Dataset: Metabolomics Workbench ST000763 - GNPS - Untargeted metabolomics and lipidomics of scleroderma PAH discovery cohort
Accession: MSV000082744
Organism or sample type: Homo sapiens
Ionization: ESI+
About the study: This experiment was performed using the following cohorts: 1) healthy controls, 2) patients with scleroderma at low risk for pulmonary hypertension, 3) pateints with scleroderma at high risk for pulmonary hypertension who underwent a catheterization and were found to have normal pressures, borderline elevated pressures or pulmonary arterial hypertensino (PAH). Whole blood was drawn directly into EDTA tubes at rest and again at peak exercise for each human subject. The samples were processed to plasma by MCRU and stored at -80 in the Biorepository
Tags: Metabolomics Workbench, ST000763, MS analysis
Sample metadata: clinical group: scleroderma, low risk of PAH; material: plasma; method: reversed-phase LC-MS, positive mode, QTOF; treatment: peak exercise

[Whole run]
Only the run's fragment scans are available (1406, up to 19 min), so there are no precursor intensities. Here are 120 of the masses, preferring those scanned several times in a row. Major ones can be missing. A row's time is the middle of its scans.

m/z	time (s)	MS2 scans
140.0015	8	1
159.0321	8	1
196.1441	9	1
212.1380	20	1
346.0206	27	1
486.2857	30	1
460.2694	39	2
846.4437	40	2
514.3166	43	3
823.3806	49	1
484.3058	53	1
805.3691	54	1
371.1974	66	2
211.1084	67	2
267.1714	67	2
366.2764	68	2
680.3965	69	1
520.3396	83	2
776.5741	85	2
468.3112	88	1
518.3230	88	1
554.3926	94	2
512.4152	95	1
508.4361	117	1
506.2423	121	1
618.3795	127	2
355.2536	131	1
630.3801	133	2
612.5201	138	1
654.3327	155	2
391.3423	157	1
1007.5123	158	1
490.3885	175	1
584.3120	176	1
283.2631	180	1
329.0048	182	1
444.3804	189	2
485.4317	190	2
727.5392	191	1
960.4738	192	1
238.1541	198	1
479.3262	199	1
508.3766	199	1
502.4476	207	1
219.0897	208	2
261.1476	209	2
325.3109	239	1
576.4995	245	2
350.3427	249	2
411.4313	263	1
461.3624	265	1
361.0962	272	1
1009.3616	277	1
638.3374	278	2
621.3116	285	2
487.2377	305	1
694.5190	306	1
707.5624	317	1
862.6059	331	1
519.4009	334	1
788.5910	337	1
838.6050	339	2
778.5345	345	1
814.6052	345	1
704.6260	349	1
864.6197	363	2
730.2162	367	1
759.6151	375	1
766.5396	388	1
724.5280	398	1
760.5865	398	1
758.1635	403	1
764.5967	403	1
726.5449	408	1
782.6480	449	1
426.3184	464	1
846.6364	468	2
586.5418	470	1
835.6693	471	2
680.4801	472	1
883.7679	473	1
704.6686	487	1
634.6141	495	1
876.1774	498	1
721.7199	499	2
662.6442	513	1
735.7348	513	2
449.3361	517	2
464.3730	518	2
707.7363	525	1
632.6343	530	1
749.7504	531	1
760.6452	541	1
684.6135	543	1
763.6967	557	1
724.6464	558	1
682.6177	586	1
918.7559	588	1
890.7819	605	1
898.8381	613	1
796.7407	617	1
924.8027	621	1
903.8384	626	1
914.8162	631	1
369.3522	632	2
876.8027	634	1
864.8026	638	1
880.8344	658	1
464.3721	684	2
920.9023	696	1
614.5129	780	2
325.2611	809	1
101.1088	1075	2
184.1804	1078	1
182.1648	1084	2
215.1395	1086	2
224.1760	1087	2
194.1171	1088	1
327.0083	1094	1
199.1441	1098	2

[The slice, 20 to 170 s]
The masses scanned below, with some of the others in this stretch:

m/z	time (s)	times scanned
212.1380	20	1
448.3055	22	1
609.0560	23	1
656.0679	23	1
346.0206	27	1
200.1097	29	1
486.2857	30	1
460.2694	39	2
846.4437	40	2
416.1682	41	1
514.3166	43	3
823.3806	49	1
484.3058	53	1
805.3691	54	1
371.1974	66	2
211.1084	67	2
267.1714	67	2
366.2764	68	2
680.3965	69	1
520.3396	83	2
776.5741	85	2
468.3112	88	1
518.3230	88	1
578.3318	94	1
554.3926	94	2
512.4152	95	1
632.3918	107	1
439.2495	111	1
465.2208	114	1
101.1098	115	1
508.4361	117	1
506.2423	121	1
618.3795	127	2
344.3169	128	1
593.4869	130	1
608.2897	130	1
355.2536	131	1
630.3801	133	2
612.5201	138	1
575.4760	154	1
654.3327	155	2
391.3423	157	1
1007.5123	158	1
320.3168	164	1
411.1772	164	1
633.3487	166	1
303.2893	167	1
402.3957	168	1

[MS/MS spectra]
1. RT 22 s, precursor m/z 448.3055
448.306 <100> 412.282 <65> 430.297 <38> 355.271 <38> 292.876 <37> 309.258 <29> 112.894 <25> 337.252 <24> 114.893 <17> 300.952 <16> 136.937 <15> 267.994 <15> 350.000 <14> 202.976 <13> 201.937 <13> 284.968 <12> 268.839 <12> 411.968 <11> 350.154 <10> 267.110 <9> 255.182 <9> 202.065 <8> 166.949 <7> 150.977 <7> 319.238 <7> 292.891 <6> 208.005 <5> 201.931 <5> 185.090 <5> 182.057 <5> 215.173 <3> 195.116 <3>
Mass differences fit H2O to 430.297. Peaks explained: 430.297 C26H40NO4+, 337.252 C24H33O+, 309.258 C23H33+, 202.065 C15H8N+. Composition C26H42NO5+; not identified further.

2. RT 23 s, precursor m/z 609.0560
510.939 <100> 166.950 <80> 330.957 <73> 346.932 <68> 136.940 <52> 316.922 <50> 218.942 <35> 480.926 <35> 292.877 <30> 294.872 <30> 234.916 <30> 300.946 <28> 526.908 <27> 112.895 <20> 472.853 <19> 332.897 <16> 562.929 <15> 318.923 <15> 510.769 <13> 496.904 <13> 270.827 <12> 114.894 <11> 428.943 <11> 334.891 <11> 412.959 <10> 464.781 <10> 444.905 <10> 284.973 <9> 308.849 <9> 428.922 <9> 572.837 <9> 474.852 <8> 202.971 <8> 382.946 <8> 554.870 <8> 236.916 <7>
Likely inorganic or metal-containing ion.

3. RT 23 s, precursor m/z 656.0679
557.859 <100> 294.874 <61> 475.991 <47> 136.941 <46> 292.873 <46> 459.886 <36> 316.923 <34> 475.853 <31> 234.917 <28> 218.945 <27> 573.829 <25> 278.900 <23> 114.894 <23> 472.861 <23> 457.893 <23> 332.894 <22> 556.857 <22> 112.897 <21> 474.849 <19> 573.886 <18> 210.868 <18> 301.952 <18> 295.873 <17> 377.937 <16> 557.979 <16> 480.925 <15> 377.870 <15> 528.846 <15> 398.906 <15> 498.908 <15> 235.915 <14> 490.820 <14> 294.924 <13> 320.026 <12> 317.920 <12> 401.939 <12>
Likely inorganic or metal-containing ion.

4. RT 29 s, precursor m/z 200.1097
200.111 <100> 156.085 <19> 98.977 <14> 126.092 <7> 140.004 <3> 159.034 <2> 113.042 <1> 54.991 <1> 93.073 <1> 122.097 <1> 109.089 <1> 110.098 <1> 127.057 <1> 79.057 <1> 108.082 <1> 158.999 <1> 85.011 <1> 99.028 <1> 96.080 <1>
Peaks explained: 156.085 C8H14NS+, 126.092 C7H12NO+, 122.097 C8H12N+, 113.042 C6H9S+. [M+H]+ of C10H17NOS; best candidate, uncertain: Cevimeline, CC1OC2(CS1)CN1CCC2CC1. Class: Azaspirodecane derivatives.
Candidates for C10H17NOS [M+H]+, with the chance of each: Cevimeline, CC1OC2(CS1)CN1CCC2CC1: 64%; 2,6,9-trimethyl-1-oxa-3-thia-9-azaspiro[4.5]dec-7-ene, CC1OC2(CS1)CN(C)C=CC2C: 4%; something else: 32%

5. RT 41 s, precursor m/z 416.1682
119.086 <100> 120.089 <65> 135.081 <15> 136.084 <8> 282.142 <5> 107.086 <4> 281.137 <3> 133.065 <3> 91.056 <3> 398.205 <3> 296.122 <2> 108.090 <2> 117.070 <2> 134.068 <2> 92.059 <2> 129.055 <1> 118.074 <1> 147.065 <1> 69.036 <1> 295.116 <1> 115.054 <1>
By mass alone: 119.086 C9H11+. Formula: undetermined. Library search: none.

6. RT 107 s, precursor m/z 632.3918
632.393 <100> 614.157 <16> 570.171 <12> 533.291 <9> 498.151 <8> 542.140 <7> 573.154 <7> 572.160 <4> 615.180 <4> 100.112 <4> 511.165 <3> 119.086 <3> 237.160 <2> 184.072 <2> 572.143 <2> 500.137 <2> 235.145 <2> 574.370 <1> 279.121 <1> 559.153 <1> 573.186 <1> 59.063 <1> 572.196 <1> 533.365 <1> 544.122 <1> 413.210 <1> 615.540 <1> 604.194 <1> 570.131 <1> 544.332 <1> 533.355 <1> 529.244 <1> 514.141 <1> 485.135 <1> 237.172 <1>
By mass alone: 119.086 C9H11+, 100.112 C6H14N+. Formula: undetermined. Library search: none.

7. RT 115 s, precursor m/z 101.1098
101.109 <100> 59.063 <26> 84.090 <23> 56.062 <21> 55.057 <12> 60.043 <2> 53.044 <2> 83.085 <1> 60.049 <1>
Mass differences fit C3H6 to 59.063. Formula: undetermined. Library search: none.

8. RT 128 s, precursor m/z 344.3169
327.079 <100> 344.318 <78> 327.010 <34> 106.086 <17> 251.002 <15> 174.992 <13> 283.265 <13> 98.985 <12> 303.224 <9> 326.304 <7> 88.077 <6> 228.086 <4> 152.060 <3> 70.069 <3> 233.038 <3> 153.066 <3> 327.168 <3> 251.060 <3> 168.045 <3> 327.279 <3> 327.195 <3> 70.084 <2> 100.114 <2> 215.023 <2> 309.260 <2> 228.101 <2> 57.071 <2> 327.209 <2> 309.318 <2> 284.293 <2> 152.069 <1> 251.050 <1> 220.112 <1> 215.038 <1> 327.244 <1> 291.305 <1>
Peaks explained: 283.265 C18H35O2+, 106.086 C4H12NO2+. Composition C20H42NO3+; not identified further. Much of the strong signal is not assigned to this ion.

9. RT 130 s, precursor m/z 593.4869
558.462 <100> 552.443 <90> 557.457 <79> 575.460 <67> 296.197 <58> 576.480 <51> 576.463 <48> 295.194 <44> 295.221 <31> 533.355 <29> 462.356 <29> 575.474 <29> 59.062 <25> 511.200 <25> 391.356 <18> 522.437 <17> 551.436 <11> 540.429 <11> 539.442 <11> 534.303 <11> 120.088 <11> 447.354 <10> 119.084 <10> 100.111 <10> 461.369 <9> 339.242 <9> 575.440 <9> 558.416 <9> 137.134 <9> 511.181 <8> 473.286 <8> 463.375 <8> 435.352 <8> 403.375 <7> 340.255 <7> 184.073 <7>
Mass differences fit NH3 to 576.463. By mass alone: 137.134 C10H17+. Formula: undetermined. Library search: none.

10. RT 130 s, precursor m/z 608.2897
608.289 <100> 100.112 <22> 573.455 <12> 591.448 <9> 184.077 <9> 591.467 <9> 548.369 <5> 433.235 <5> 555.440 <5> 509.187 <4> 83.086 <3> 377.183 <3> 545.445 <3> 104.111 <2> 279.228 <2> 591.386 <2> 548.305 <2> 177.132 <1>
By mass alone: 100.112 C6H14N+, 83.086 C6H11+. Formula: undetermined. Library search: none.

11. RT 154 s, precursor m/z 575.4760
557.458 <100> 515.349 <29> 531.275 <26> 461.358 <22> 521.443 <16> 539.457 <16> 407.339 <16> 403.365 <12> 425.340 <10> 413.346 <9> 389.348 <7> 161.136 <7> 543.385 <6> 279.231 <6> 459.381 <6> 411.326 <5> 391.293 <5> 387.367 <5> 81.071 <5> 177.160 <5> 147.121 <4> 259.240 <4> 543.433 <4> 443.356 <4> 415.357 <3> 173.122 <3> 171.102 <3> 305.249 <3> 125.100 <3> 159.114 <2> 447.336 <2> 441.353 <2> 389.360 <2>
Mass differences fit 2 H2O to 539.457, 3 H2O to 521.443. Formula: undetermined. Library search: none.

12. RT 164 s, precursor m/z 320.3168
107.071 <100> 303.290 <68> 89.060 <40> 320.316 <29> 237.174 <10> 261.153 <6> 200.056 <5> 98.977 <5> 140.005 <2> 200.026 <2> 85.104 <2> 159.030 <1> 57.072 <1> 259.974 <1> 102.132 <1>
Mass differences fit NH3 to 303.290. Fragments: 303.290 C18H39O3+, 107.071 C4H11O3+. Tentatively 2-(2-tetradecoxyethoxy)ethanol, CCCCCCCCCCCCCCOCCOCCO or a related isomer (C18H38O3, [M+NH4]+).

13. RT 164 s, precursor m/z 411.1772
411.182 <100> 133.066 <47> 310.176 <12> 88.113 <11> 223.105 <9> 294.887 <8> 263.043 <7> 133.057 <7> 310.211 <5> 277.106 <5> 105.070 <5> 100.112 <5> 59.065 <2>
By mass alone: 105.070 C8H9+, 100.112 C6H14N+. Formula: undetermined. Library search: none.

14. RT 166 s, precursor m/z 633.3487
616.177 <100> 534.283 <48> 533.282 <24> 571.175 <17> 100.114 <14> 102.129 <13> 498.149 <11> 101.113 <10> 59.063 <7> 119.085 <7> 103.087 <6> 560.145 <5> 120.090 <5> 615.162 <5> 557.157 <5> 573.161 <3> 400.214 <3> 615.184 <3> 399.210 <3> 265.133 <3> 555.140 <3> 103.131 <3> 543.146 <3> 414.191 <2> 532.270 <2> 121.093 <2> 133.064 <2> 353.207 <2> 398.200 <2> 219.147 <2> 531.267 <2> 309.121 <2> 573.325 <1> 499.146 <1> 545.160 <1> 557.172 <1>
By mass alone: 119.085 C9H11+, 103.087 C4H11N2O+. Formula: undetermined. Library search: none.

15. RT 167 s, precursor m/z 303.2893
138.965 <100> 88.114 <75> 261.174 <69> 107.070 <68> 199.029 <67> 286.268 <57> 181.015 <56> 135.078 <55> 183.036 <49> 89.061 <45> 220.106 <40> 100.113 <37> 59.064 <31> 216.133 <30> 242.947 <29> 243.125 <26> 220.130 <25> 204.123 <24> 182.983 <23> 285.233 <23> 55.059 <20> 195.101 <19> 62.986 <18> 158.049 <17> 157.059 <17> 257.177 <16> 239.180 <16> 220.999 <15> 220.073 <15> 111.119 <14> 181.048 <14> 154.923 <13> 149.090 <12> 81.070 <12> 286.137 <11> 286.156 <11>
Appears at about the same time as scan 12, and together they fit one molecule, C18H38O3, as [M+NH4]+ there and [M+H]+ here. That would make the ion C18H39O3+.

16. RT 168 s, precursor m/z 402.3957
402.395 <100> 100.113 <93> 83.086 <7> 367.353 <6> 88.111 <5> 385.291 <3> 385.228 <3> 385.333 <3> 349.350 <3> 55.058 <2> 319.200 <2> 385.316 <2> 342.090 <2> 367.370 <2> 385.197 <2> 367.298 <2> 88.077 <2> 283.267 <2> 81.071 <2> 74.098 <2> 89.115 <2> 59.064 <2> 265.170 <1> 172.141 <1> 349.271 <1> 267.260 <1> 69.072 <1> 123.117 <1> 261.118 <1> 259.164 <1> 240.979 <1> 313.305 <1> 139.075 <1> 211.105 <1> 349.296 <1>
Tentative composition C24H52NO3+. This scan alone may not settle the call.
Candidates, with the chance of each: 24-hydroxytetracosanoate, O=C(O)CCCCCCCCCCCCCCCCCCCCCCCO as [M+NH4]+: 11%; CC(C)CN(C)COC(C)CC(OC(C)(C)CCOC(C)C(C)C)C(C)(C)C as [M+H]+: 11%; 5-hydroxytetracosanoic acid, CCCCCCCCCCCCCCCCCCCC(O)CCCC(=O)O as [M+NH4]+: 5%; hydroxytetracosanoate, CCCCCCCCCCCCCCCCCCCCCCC(O)C(=O)O as [M+NH4]+: 3%; something else: 70%

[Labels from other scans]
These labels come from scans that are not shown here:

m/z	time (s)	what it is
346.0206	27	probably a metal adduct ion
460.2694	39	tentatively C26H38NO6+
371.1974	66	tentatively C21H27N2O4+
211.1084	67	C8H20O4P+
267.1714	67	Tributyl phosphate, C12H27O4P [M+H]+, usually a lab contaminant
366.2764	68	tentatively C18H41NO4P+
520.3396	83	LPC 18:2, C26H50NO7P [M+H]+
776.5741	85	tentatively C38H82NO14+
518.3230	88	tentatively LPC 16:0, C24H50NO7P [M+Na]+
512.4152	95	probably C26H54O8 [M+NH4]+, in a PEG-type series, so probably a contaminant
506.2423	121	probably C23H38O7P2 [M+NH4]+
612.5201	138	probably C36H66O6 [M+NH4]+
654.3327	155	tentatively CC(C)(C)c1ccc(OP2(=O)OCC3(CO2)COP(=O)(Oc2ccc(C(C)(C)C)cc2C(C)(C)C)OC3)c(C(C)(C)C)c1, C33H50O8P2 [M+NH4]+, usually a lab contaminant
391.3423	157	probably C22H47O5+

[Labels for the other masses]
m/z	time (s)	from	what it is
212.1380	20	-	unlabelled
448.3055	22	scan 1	probably C26H42NO5+
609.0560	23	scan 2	probably an inorganic or metal-containing ion
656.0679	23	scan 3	probably an inorganic or metal-containing ion
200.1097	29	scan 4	tentatively Cevimeline, C10H17NOS [M+H]+
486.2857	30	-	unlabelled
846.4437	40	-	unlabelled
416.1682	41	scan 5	unlabelled
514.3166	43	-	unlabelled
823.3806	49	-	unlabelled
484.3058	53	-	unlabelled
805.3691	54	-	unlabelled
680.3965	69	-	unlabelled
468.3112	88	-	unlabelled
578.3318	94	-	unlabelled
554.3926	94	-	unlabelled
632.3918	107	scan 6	unlabelled
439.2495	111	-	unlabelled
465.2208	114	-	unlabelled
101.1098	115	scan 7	unlabelled
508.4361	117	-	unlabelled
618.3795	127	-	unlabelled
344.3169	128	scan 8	probably C20H42NO3+ (the spectrum may be mixed)
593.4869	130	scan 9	unlabelled
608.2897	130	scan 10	unlabelled
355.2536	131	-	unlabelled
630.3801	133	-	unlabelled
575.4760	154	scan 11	unlabelled
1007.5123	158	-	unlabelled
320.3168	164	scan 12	tentatively 2-(2-tetradecoxyethoxy)ethanol or an isomer, C18H38O3 [M+NH4]+, usually a lab contaminant
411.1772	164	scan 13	unlabelled
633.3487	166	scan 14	unlabelled
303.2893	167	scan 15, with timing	probably [M+H]+ of the molecule that gives 320.3168 (tentatively 2-(2-tetradecoxyethoxy)ethanol or an isomer), usually a lab contaminant
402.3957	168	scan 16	tentatively C24H52NO3+

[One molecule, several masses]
- At 164 s, 2 masses probably come from one molecule, tentatively 2-(2-tetradecoxyethoxy)ethanol or an isomer (C18H38O3), usually a lab contaminant: 320.3168 [M+NH4]+ and 303.2893 [M+H]+.